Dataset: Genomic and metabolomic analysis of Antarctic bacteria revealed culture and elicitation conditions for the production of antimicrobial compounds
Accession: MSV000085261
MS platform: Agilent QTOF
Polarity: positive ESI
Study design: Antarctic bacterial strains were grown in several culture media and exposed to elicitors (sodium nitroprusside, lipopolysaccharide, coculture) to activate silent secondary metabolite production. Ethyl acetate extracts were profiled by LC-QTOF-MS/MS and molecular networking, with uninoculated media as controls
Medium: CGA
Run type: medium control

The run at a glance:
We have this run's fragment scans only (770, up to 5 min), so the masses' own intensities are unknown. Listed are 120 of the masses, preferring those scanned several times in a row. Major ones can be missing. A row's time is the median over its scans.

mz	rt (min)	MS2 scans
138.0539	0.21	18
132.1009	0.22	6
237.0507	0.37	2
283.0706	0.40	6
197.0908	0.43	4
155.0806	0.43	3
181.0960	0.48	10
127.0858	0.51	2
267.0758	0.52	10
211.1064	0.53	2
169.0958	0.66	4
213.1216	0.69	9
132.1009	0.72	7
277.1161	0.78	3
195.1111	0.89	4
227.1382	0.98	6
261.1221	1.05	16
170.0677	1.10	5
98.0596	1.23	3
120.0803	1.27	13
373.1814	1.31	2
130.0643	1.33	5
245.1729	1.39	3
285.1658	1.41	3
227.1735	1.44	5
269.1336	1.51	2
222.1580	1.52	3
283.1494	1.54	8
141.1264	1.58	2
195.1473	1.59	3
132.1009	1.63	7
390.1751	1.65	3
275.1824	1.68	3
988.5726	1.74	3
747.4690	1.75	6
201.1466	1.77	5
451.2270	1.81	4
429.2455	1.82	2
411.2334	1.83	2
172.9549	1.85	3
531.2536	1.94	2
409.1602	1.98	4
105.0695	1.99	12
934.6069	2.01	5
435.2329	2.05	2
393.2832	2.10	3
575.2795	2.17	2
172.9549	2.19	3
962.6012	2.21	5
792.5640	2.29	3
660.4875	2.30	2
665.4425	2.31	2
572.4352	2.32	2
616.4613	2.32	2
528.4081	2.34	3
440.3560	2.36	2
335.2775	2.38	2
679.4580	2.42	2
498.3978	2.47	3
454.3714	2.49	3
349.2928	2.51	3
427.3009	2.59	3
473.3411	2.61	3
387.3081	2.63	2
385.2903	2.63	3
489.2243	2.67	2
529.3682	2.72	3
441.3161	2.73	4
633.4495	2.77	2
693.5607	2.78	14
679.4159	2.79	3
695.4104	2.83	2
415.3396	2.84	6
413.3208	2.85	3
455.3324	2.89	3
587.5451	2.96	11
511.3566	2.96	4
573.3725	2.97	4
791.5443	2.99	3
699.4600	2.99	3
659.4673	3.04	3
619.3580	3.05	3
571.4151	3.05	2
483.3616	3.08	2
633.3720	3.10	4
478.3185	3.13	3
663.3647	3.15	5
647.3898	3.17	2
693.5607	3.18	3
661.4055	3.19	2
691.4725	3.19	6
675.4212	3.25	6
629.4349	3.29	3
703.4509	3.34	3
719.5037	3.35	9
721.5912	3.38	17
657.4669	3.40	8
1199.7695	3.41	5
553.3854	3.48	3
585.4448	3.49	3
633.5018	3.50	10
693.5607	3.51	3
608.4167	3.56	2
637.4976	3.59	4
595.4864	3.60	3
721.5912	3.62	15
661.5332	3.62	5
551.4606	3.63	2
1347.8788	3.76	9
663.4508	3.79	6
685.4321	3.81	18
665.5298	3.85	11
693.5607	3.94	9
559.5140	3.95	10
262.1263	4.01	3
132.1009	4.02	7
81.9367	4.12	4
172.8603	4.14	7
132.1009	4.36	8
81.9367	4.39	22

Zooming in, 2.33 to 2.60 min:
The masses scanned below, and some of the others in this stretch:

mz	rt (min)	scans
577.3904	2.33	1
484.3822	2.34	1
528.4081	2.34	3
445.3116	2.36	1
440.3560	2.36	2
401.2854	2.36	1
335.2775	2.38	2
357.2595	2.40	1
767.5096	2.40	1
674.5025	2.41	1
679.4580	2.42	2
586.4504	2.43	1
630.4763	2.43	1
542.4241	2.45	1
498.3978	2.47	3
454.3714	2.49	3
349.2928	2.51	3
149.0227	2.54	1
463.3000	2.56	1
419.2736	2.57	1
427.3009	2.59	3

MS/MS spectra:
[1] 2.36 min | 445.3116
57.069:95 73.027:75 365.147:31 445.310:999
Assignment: Tentatively CCCCCCCCCCOCCOCCOCCOCCOCCOCCO or a related isomer (C22H46O7, [M+Na]+). Another ion of the same compound would help confirm this. Estimated probability 0.60.
Assigned peaks: 445.310 precursor; 73.027 C3H5O2+; 57.069 C4H9+

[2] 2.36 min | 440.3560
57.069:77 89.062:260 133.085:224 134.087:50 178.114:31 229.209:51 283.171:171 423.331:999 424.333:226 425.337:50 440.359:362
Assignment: Appears at about the same time as scan 1, and together they fit one molecule, C22H46O7, as [M+Na]+ there and [M+NH4]+ here. So this ion is probably C22H50NO7+.
Structure candidates for C22H46O7 [M+NH4]+, most likely first: CCCCCCCCCCOCCOCCOCCOCCOCCOCCO: 0.41; CC(C)CCCCCCCOCCOCCOCCOCCOCCOCCO: 0.05; not listed: 0.54
Assigned peaks: 440.359 precursor; 423.331 C22H47O7+ (loss of NH3); 133.085 C6H13O3+; 57.069 C4H9+

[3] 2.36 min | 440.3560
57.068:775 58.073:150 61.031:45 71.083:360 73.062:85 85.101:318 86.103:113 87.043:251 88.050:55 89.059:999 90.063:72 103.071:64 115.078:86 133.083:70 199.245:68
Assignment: Comes out with scan 1, and together they fit one molecule, C22H46O7, as [M+Na]+ there and [M+NH4]+ here. The ion is then C22H50NO7+.
Structure candidates for C22H46O7 [M+NH4]+, most likely first: CCCCCCCCCCOCCOCCOCCOCCOCCOCCO: 0.41; CC(C)CCCCCCCOCCOCCOCCOCCOCCOCCO: 0.05; not listed: 0.54
Assigned peaks: 89.059 C4H9O2+; 87.043 C4H7O2+; 85.101 C6H13+; 57.068 C4H9+

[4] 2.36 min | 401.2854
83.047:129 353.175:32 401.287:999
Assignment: Tentatively 2-[2-[2-[2-(2-decoxyethoxy)ethoxy]ethoxy]ethoxy]ethanol, CCCCCCCCCCOCCOCCOCCOCCOCCO or a related isomer (C20H42O6, [M+Na]+). Estimated probability 0.62. Class: Organooxygen compounds. Another ion of the same compound would help confirm this.
Assigned peaks: 401.287 precursor; 83.047 C3H8NaO+

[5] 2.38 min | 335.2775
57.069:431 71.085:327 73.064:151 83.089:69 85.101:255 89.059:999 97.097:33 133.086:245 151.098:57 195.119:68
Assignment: Tentatively 2-[2-[2-(2-decoxyethoxy)ethoxy]ethoxy]ethanol, CCCCCCCCCCOCCOCCOCCOCCO or a related isomer (C18H38O5, [M+H]+). Estimated probability 0.69. Class: Organooxygen compounds.
Assigned peaks: 85.101 C6H13+; 73.064 C4H9O+; 71.085 C5H11+; 57.069 C4H9+

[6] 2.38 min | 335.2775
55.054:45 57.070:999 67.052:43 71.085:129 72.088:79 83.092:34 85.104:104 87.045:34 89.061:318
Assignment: C18H39O5+; most likely C18H38O5 as [M+H]+. No structure assigned. Estimated probability 0.99. Class: Organooxygen compounds.
Structure candidates for C18H38O5 [M+H]+, most likely first: 2-[2-[2-(2-decoxyethoxy)ethoxy]ethoxy]ethanol, CCCCCCCCCCOCCOCCOCCOCCO: 0.46; 2-[2-[2-[2-(3-methylnonoxy)ethoxy]ethoxy]ethoxy]ethanol, CCCCCCC(C)CCOCCOCCOCCOCCO: 0.06; not listed: 0.48
Assigned peaks: 71.085 C5H11+; 57.070 C4H9+; 55.054 C4H7+

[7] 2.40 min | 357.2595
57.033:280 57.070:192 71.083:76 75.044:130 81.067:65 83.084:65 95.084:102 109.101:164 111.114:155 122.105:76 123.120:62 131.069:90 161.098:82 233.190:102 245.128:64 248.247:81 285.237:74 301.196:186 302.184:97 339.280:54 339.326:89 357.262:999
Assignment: Elutes with scan 5, and together they fit one molecule, C18H38O5, as [M+H]+ there and [M+Na]+ here. Without that clue: Best ion formula, uncertain: C20H37O5+. This scan alone may not settle the call.

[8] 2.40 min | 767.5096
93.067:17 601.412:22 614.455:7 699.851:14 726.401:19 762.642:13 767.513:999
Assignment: C37H76NaO14+; most likely C37H76O14 as [M+Na]+. No structure assigned. Estimated probability 0.85. Class: Organooxygen compounds. Another ion of the same compound would help confirm this.
Assigned peaks: 767.513 precursor; 601.412 C29H61O12+

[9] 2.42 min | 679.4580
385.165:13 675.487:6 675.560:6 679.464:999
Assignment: Best ion formula, uncertain: C33H68NaO12+. Another ion of the same compound would help confirm this.

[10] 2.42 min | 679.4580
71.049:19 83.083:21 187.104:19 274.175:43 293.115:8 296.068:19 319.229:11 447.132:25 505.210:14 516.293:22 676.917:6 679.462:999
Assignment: Composition C33H68NaO12+; not identified further. Another ion of the same compound would help confirm this.

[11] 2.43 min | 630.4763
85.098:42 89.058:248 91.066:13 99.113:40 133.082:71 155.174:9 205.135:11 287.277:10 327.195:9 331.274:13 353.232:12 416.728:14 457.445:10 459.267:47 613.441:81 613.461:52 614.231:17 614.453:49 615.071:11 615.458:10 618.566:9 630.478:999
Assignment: Best ion formula, uncertain: C31H68NO11+.

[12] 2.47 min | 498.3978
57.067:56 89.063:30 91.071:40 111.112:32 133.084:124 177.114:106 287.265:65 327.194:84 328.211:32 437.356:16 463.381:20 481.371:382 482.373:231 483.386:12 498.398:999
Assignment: Composition C25H56NO8+; not identified further. Estimated probability 0.96. Class: Organooxygen compounds. This scan alone may not settle the call.
Assigned peaks: 498.398 precursor; 481.371 C25H53O8+ (loss of NH3); 133.084 C6H13O3+

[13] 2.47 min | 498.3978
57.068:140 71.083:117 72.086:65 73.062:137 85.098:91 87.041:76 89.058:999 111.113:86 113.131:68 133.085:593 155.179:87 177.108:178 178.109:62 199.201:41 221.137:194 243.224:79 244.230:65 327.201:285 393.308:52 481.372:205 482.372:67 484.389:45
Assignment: Tentatively CCCCCCCCCCCOCCOCCOCCOCCOCCOCCOCCO or a related isomer (C25H52O8, [M+NH4]+). Estimated probability 0.52. Class: Organooxygen compounds.
Assigned peaks: 481.372 C25H53O8+ (loss of NH3); 327.201 C14H31O8+; 221.137 C10H21O5+; 155.179 C11H23+; 133.085 C6H13O3+; 113.131 C8H17+; 89.058 C4H9O2+; 57.068 C4H9+

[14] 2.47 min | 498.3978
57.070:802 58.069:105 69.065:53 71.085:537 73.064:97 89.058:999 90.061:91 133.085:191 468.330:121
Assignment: Tentatively CCCCCCCCCCCOCCOCCOCCOCCOCCOCCOCCO or a related isomer (C25H52O8, [M+NH4]+). Estimated probability 0.52. Class: Organooxygen compounds.
Structure candidates for C25H52O8 [M+NH4]+, most likely first: CCCCCCCCCCCOCCOCCOCCOCCOCCOCCOCCO: 0.35; CCCCCCCCOCCOCCOCCOCCOCCOCCOCCOC(C)C: 0.04; not listed: 0.61
Assigned peaks: 133.085 C6H13O3+; 89.058 C4H9O2+; 73.064 C4H9O+; 71.085 C5H11+; 57.070 C4H9+

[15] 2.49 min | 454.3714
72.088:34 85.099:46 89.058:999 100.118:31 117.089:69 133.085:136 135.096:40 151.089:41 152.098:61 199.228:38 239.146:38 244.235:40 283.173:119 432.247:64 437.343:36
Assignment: Composition C23H52NO7+; not identified further. This scan alone may not settle the call. Some main peaks are unassigned, so the spectrum may be mixed.

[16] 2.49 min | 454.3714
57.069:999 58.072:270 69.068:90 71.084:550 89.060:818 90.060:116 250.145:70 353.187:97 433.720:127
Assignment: Tentatively CCCCCCCCCCCOCCOCCOCCOCCOCCOCCO or a related isomer (C23H48O7, [M+NH4]+). Estimated probability 0.51.
Assigned peaks: 89.060 C4H9O2+; 71.084 C5H11+; 57.069 C4H9+

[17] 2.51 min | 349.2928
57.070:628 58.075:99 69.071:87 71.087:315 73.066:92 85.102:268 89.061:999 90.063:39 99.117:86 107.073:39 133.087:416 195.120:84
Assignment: [M+H]+ of C19H40O5; probably 2-[2-[2-(2-undecoxyethoxy)ethoxy]ethoxy]ethanol, CCCCCCCCCCCOCCOCCOCCOCCO or a near isomer. Estimated probability 0.71. Class: Organooxygen compounds.
Assigned peaks: 99.117 C7H15+; 85.102 C6H13+; 73.066 C4H9O+; 71.087 C5H11+; 69.071 C5H9+; 57.070 C4H9+

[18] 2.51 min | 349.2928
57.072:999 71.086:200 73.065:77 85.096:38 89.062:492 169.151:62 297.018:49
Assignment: Composition C19H41O5+; not identified further. This scan alone may not settle the call. Some main peaks are unassigned, so the spectrum may be mixed.

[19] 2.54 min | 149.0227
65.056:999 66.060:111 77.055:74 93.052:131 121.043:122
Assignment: Composition C8H5O3+; not identified further. This scan alone may not settle the call. Some main peaks are unassigned, so the spectrum may be mixed.

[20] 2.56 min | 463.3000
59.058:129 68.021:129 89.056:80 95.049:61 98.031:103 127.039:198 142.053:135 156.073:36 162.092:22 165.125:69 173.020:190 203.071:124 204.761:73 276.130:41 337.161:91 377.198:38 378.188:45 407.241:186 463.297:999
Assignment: C25H44NaO6+; most likely C25H44O6 as [M+Na]+. No structure assigned. This scan alone may not settle the call. Estimated probability 0.85.
Structure candidates for C25H44O6 [M+Na]+, most likely first: CCCCCCC(C)(C)c1ccc(OCCOCCOCCOCCOCCO)cc1: 0.19; CCC(C)(C)CC(C)(C)c1ccc(OCCOCCOCCOCCOCCO)cc1 (in silico): 0.03; not listed: 0.78
Assigned peaks: 463.297 precursor; 407.241 C21H36NaO6+ (loss of C4H8); 337.161 C16H26NaO6+; 203.071 C12H11O3+; 127.039 C6H7O3+; 95.049 C6H7O+

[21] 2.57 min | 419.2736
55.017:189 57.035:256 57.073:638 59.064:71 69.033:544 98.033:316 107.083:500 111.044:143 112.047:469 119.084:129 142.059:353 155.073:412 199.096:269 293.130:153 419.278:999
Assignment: Low-mass fragments fit 142.059 C5H8N3O2+, 57.035 C3H5O+, 55.017 C3H3O+.

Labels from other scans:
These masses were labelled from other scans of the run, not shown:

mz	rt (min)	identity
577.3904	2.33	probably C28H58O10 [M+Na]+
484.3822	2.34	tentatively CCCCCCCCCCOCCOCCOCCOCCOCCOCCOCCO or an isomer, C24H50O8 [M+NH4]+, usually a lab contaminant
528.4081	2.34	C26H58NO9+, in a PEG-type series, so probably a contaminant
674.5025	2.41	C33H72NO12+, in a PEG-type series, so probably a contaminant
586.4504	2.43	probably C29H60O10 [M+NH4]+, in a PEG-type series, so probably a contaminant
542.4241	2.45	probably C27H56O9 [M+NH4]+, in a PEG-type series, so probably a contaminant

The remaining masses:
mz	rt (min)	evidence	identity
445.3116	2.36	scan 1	tentatively CCCCCCCCCCOCCOCCOCCOCCOCCOCCO or an isomer, C22H46O7 [M+Na]+, usually a lab contaminant
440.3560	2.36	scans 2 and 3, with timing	probably [M+NH4]+ of the molecule that gives 445.3116 (tentatively CCCCCCCCCCOCCOCCOCCOCCOCCOCCO or an isomer), usually a lab contaminant
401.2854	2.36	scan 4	tentatively 2-[2-[2-[2-(2-decoxyethoxy)ethoxy]ethoxy]ethoxy]ethanol or an isomer, C20H42O6 [M+Na]+, usually a lab contaminant
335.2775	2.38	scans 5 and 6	tentatively 2-[2-[2-(2-decoxyethoxy)ethoxy]ethoxy]ethanol or an isomer, C18H38O5 [M+H]+, usually a lab contaminant
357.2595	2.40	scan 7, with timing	tentatively C20H37O5+, though it may just be [M+Na]+ of the molecule that gives 335.2775 (C18H38O5), usually a lab contaminant
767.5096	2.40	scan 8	probably C37H76O14 [M+Na]+
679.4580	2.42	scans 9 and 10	tentatively C33H68NaO12+
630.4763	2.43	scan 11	tentatively C31H68NO11+, in a PEG-type series, so probably a contaminant
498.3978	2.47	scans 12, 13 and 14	tentatively CCCCCCCCCCCOCCOCCOCCOCCOCCOCCOCCO or an isomer, C25H52O8 [M+NH4]+, usually a lab contaminant
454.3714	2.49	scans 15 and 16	tentatively CCCCCCCCCCCOCCOCCOCCOCCOCCOCCO or an isomer, C23H48O7 [M+NH4]+, usually a lab contaminant
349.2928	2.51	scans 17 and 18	likely 2-[2-[2-(2-undecoxyethoxy)ethoxy]ethoxy]ethanol or an isomer, C19H40O5 [M+H]+, usually a lab contaminant
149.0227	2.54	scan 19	probably C8H5O3+ (the spectrum may be mixed)
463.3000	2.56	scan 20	probably C25H44O6 [M+Na]+
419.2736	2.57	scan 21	unknown
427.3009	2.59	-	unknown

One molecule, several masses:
- At 2.36 min, 2 masses probably come from one molecule, tentatively CCCCCCCCCCOCCOCCOCCOCCOCCOCCO or an isomer (C22H46O7), usually a lab contaminant: 445.3116 [M+Na]+ and 440.3560 [M+NH4]+.